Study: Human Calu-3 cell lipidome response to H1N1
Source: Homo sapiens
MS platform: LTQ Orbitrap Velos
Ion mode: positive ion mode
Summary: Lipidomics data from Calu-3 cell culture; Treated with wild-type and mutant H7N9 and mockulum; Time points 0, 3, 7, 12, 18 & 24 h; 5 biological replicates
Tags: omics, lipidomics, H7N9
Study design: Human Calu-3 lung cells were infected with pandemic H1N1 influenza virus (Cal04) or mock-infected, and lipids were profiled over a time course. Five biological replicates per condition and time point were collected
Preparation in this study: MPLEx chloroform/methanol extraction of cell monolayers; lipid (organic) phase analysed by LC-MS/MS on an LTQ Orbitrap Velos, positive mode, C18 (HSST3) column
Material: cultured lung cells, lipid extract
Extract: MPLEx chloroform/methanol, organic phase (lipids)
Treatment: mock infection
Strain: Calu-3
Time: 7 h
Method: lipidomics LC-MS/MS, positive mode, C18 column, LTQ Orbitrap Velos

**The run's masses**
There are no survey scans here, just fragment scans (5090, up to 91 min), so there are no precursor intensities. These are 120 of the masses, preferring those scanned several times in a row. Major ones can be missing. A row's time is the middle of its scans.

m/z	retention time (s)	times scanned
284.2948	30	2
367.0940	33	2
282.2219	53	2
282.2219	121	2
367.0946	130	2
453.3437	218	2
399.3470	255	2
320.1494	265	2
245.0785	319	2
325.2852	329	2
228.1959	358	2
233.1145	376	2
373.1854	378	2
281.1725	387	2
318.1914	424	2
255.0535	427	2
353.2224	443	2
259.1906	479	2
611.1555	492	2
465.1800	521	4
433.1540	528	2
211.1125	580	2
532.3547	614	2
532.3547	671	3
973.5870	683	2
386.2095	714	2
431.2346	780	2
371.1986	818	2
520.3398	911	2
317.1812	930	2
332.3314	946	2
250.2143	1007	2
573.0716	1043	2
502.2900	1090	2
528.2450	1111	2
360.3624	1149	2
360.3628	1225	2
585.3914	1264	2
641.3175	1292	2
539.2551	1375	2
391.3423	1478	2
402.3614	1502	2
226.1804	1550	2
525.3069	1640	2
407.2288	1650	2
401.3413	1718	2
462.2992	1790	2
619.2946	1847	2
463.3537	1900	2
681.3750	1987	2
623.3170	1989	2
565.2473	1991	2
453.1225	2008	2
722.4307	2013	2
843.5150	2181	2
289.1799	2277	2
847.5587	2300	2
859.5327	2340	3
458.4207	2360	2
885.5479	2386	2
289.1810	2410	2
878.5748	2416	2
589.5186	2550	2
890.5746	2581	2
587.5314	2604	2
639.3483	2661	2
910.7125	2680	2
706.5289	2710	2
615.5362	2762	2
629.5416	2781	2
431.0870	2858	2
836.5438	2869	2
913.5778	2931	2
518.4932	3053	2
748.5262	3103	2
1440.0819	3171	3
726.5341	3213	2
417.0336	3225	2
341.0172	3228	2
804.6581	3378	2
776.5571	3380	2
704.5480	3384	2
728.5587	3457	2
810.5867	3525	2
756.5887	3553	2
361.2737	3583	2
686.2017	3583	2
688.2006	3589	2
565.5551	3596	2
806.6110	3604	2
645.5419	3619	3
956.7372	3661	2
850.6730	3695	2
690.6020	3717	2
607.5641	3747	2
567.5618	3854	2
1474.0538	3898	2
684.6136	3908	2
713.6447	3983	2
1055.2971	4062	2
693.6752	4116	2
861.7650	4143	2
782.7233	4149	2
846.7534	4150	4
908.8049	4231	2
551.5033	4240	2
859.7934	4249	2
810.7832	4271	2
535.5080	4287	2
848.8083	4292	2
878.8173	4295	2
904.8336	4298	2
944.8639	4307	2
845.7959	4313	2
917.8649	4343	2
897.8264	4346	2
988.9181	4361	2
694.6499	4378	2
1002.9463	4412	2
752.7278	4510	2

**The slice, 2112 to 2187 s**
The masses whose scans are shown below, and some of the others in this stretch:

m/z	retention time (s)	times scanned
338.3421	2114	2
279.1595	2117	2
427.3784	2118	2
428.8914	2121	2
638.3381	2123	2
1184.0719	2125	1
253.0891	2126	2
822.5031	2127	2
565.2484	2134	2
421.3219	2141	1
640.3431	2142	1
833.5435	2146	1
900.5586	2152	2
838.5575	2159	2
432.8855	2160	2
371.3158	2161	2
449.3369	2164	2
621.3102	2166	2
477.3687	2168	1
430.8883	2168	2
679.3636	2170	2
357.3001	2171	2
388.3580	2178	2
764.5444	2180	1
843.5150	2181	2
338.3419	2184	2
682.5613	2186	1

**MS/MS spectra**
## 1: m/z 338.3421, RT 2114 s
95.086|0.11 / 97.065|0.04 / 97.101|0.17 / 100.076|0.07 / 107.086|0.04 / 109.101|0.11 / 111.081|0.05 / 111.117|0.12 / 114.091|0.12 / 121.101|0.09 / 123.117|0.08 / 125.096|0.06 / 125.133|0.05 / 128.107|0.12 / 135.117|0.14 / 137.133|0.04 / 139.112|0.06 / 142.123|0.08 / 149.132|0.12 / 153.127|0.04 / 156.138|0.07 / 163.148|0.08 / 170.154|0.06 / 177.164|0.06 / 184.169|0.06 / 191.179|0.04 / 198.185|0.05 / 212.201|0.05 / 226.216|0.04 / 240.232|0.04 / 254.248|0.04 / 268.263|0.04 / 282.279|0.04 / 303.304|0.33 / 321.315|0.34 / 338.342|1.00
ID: Likely formula C22H43NO ([M+H]+, ion C22H44NO+). Likely class: Fatty Acyls.
Assigned peaks:
  m/z 338.342 precursor
  m/z 321.315 C22H41O+
  m/z 303.304 C22H39+
  m/z 282.279 C18H36NO+
  m/z 268.263 C17H34NO+
  m/z 254.248 C16H32NO+
  m/z 240.232 C15H30NO+
  m/z 226.216 C14H28NO+
  m/z 212.201 C13H26NO+
  m/z 198.185 C12H24NO+
  m/z 184.169 C11H22NO+
  m/z 177.164 C13H21+
  m/z 170.154 C10H20NO+
  m/z 163.148 C12H19+
  m/z 156.138 C9H18NO+
  m/z 153.127 C10H17O+
  m/z 149.132 C11H17+
  m/z 142.123 C8H16NO+
  m/z 139.112 C9H15O+
  m/z 137.133 C10H17+
  m/z 135.117 C10H15+
  m/z 128.107 C7H14NO+
  m/z 125.133 C9H17+
  m/z 125.096 C8H13O+
  m/z 123.117 C9H15+
  m/z 121.101 C9H13+
  m/z 114.091 C6H12NO+
  m/z 111.117 C8H15+
  m/z 111.081 C7H11O+
  m/z 109.101 C8H13+
  m/z 107.086 C8H11+
  m/z 100.076 C5H10NO+
  m/z 97.101 C7H13+
  m/z 97.065 C6H9O+
  m/z 95.086 C7H11+

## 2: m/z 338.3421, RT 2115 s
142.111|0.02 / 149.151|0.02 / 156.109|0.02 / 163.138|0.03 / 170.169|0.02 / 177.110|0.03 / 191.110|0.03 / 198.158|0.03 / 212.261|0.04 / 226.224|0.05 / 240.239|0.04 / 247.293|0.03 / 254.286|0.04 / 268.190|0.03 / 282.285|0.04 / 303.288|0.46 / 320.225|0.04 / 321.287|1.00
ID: Composition C22H44NO+; not identified further. A better scan would help confirm this. Some main peaks are unassigned, so the spectrum may be mixed.

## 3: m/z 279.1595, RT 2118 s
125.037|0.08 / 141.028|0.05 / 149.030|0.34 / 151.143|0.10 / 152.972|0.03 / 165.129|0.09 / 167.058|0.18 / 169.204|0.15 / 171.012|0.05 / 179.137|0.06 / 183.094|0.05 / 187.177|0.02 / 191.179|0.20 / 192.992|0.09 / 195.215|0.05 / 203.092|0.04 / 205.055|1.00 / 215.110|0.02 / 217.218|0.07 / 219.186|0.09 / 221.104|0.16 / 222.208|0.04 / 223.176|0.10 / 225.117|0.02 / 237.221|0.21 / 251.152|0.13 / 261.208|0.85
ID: Composition C16H23O4+; not identified further. A better scan would help confirm this. Some main peaks are unassigned, so the spectrum may be mixed.

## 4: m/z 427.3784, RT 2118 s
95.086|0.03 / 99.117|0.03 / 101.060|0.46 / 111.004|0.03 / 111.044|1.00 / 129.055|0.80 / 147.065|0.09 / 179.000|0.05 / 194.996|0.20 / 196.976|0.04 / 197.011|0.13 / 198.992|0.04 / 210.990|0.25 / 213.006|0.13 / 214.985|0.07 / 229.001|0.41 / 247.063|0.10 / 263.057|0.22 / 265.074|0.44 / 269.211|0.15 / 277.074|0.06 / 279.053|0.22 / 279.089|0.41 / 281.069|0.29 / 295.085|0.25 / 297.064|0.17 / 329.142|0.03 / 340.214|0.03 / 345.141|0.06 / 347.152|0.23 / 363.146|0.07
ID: Likely formula C26H50O4 ([M+H]+, ion C26H51O4+).

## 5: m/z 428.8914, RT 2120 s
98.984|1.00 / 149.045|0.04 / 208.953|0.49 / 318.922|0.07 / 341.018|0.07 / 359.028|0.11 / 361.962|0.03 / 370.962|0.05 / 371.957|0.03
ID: Composition C9H16Cl6O4P+; not identified further.

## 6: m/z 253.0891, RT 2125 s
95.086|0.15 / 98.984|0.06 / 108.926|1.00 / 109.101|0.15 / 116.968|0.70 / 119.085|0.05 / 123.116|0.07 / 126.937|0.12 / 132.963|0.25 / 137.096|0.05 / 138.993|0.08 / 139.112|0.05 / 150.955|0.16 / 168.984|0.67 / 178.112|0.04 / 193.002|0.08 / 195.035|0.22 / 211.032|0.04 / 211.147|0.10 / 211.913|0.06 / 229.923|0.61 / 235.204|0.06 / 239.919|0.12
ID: Low-mass fragments fit 123.116 C9H15+, 119.085 C9H11+, 109.101 C8H13+, 95.086 C7H11+. Formula: undetermined. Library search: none.

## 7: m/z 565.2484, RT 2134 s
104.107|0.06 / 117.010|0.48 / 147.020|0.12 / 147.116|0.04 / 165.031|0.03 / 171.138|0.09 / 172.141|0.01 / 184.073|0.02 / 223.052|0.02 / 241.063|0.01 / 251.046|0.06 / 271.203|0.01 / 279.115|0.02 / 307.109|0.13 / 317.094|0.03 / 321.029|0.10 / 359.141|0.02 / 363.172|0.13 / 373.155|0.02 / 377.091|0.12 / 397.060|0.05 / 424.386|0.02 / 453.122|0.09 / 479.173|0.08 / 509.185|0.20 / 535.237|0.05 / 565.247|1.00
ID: Losses from the precursor: CH2O to 535.237, C4H8 to 509.185. Low-mass fragments fit 147.116 C11H15+, 104.107 C5H14NO+. Formula: undetermined. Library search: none.

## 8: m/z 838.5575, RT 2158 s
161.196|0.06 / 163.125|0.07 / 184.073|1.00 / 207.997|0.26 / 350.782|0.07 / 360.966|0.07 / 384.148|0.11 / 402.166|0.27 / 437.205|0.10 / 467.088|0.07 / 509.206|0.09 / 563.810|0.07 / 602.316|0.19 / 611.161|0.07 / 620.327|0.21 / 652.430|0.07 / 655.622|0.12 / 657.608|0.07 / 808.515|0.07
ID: Tentative composition C46H81NO10P+.
Assigned peaks:
  m/z 808.515 C44H75NO10P+
  m/z 402.166 C18H29NO7P+
  m/z 384.148 C22H25O4P+•
  m/z 184.073 C5H15NO4P+

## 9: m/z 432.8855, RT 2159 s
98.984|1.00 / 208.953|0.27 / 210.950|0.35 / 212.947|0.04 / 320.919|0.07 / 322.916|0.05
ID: Reads as inorganic or metal-containing ion.

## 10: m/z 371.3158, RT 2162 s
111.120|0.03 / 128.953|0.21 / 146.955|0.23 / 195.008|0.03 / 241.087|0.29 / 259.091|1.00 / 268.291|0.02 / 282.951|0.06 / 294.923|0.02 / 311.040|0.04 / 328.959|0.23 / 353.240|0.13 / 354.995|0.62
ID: Composition C22H43O4+; not identified further. A better scan would help confirm this. Some main peaks are unassigned, so the spectrum may be mixed.

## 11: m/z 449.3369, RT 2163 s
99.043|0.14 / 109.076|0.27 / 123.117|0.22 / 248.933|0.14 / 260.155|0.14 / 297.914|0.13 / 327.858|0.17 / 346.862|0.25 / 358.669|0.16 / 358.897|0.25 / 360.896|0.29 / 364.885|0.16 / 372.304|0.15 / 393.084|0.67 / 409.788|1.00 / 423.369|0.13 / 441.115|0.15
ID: Low-mass fragments fit 123.117 C9H15+, 109.076 C6H9N2+. Formula: undetermined. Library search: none.

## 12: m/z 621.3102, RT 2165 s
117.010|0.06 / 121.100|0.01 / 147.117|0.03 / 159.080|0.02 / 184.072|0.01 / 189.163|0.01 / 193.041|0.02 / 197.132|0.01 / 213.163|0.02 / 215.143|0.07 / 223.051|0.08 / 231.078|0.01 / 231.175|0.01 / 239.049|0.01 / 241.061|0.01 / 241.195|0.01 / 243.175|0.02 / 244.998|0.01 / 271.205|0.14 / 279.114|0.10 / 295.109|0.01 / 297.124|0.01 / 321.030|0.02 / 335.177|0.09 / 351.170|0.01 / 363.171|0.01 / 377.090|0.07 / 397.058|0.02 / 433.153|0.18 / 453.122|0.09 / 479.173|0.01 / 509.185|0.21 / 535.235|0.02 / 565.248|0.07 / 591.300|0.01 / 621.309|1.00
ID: Likely formula C33H50O7P2 ([M+H]+, ion C33H51O7P2+). Likely class: Benzene and substituted derivatives.
Assigned peaks:
  m/z 621.309 precursor
  m/z 591.300 C32H49O6P2+
  m/z 565.248 C29H43O7P2+
  m/z 535.235 C28H41O6P2+
  m/z 509.185 C25H35O7P2+
  m/z 479.173 C24H33O6P2+
  m/z 453.122 C21H27O7P2+
  m/z 433.153 C19H31O7P2+
  m/z 397.058 C17H19O7P2+
  m/z 377.090 C15H23O7P2+
  m/z 335.177 C19H28O3P+
  m/z 295.109 C15H20O4P+
  m/z 279.114 C15H20O3P+
  m/z 271.205 C19H27O+
  m/z 244.998 C5H11O7P2+
  m/z 243.175 C17H23O+
  m/z 241.195 C18H25+
  m/z 231.078 C10H16O4P+
  m/z 223.051 C11H12O3P+
  m/z 215.143 C15H19O+
  m/z 213.163 C16H21+
  m/z 189.163 C14H21+
  m/z 159.080 C11H11O+
  m/z 147.117 C11H15+

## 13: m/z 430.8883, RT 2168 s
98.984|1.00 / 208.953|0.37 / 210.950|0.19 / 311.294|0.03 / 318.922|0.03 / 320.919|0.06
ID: Reads as inorganic or metal-containing ion.

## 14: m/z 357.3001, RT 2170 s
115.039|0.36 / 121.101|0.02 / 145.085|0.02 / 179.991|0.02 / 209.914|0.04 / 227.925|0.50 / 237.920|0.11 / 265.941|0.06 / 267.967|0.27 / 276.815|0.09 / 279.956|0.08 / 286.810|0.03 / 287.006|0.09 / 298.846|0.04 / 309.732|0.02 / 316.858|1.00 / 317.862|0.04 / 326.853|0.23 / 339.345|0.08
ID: Tentative composition C21H41O4+. Some main peaks are unassigned, so the spectrum may be mixed.

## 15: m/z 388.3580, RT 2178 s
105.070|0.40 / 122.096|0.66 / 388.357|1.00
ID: C26H45NO, [M+H]+, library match (level 2). SMILES CCCCCCCCCCCCCCCCCC(=O)NCCc1ccccc1 The spectrum does not place double bonds or branches.
Assigned peaks:
  m/z 388.357 precursor
  m/z 122.096 C8H12N+
  m/z 105.070 C8H9+

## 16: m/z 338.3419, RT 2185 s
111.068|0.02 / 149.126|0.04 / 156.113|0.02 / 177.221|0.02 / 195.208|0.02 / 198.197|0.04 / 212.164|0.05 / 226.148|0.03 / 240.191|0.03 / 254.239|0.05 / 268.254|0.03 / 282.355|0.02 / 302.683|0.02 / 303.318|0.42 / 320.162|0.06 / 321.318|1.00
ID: Composition C22H44NO+; not identified further. A better scan would help confirm this.

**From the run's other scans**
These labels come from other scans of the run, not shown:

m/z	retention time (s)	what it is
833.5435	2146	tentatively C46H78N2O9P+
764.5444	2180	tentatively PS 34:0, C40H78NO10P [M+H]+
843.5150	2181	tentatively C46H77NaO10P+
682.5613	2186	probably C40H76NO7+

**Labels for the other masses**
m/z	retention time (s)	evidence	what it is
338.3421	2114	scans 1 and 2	probably C22H43NO [M+H]+
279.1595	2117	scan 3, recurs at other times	probably C16H23O4+ (the spectrum may be mixed) (perhaps background, or a peak's tail)
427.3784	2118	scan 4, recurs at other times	probably C26H50O4 [M+H]+ (perhaps background, or a peak's tail)
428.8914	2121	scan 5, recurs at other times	probably C9H16Cl6O4P+ (perhaps background, or a peak's tail)
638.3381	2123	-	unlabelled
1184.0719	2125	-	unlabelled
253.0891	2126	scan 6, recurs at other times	unlabelled (perhaps background, or a peak's tail)
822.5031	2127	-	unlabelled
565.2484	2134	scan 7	unlabelled
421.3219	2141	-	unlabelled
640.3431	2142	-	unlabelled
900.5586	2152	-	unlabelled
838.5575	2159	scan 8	tentatively C46H81NO10P+
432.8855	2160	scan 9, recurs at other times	probably an inorganic or metal-containing ion (perhaps background, or a peak's tail)
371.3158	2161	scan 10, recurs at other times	probably C22H43O4+ (the spectrum may be mixed) (perhaps background, or a peak's tail)
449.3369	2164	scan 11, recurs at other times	unlabelled (perhaps background, or a peak's tail)
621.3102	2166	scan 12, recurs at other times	probably C33H50O7P2 [M+H]+ (perhaps background, or a peak's tail)
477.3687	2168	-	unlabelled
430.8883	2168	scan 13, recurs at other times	probably an inorganic or metal-containing ion (perhaps background, or a peak's tail)
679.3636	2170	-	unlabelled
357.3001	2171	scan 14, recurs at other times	tentatively C21H41O4+ (the spectrum may be mixed) (perhaps background, or a peak's tail)
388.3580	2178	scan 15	putatively CCCCCCCCCCCCCCCCCC(=O)NCCc1ccccc1 or an isomer, C26H45NO [M+H]+
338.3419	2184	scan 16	probably C22H44NO+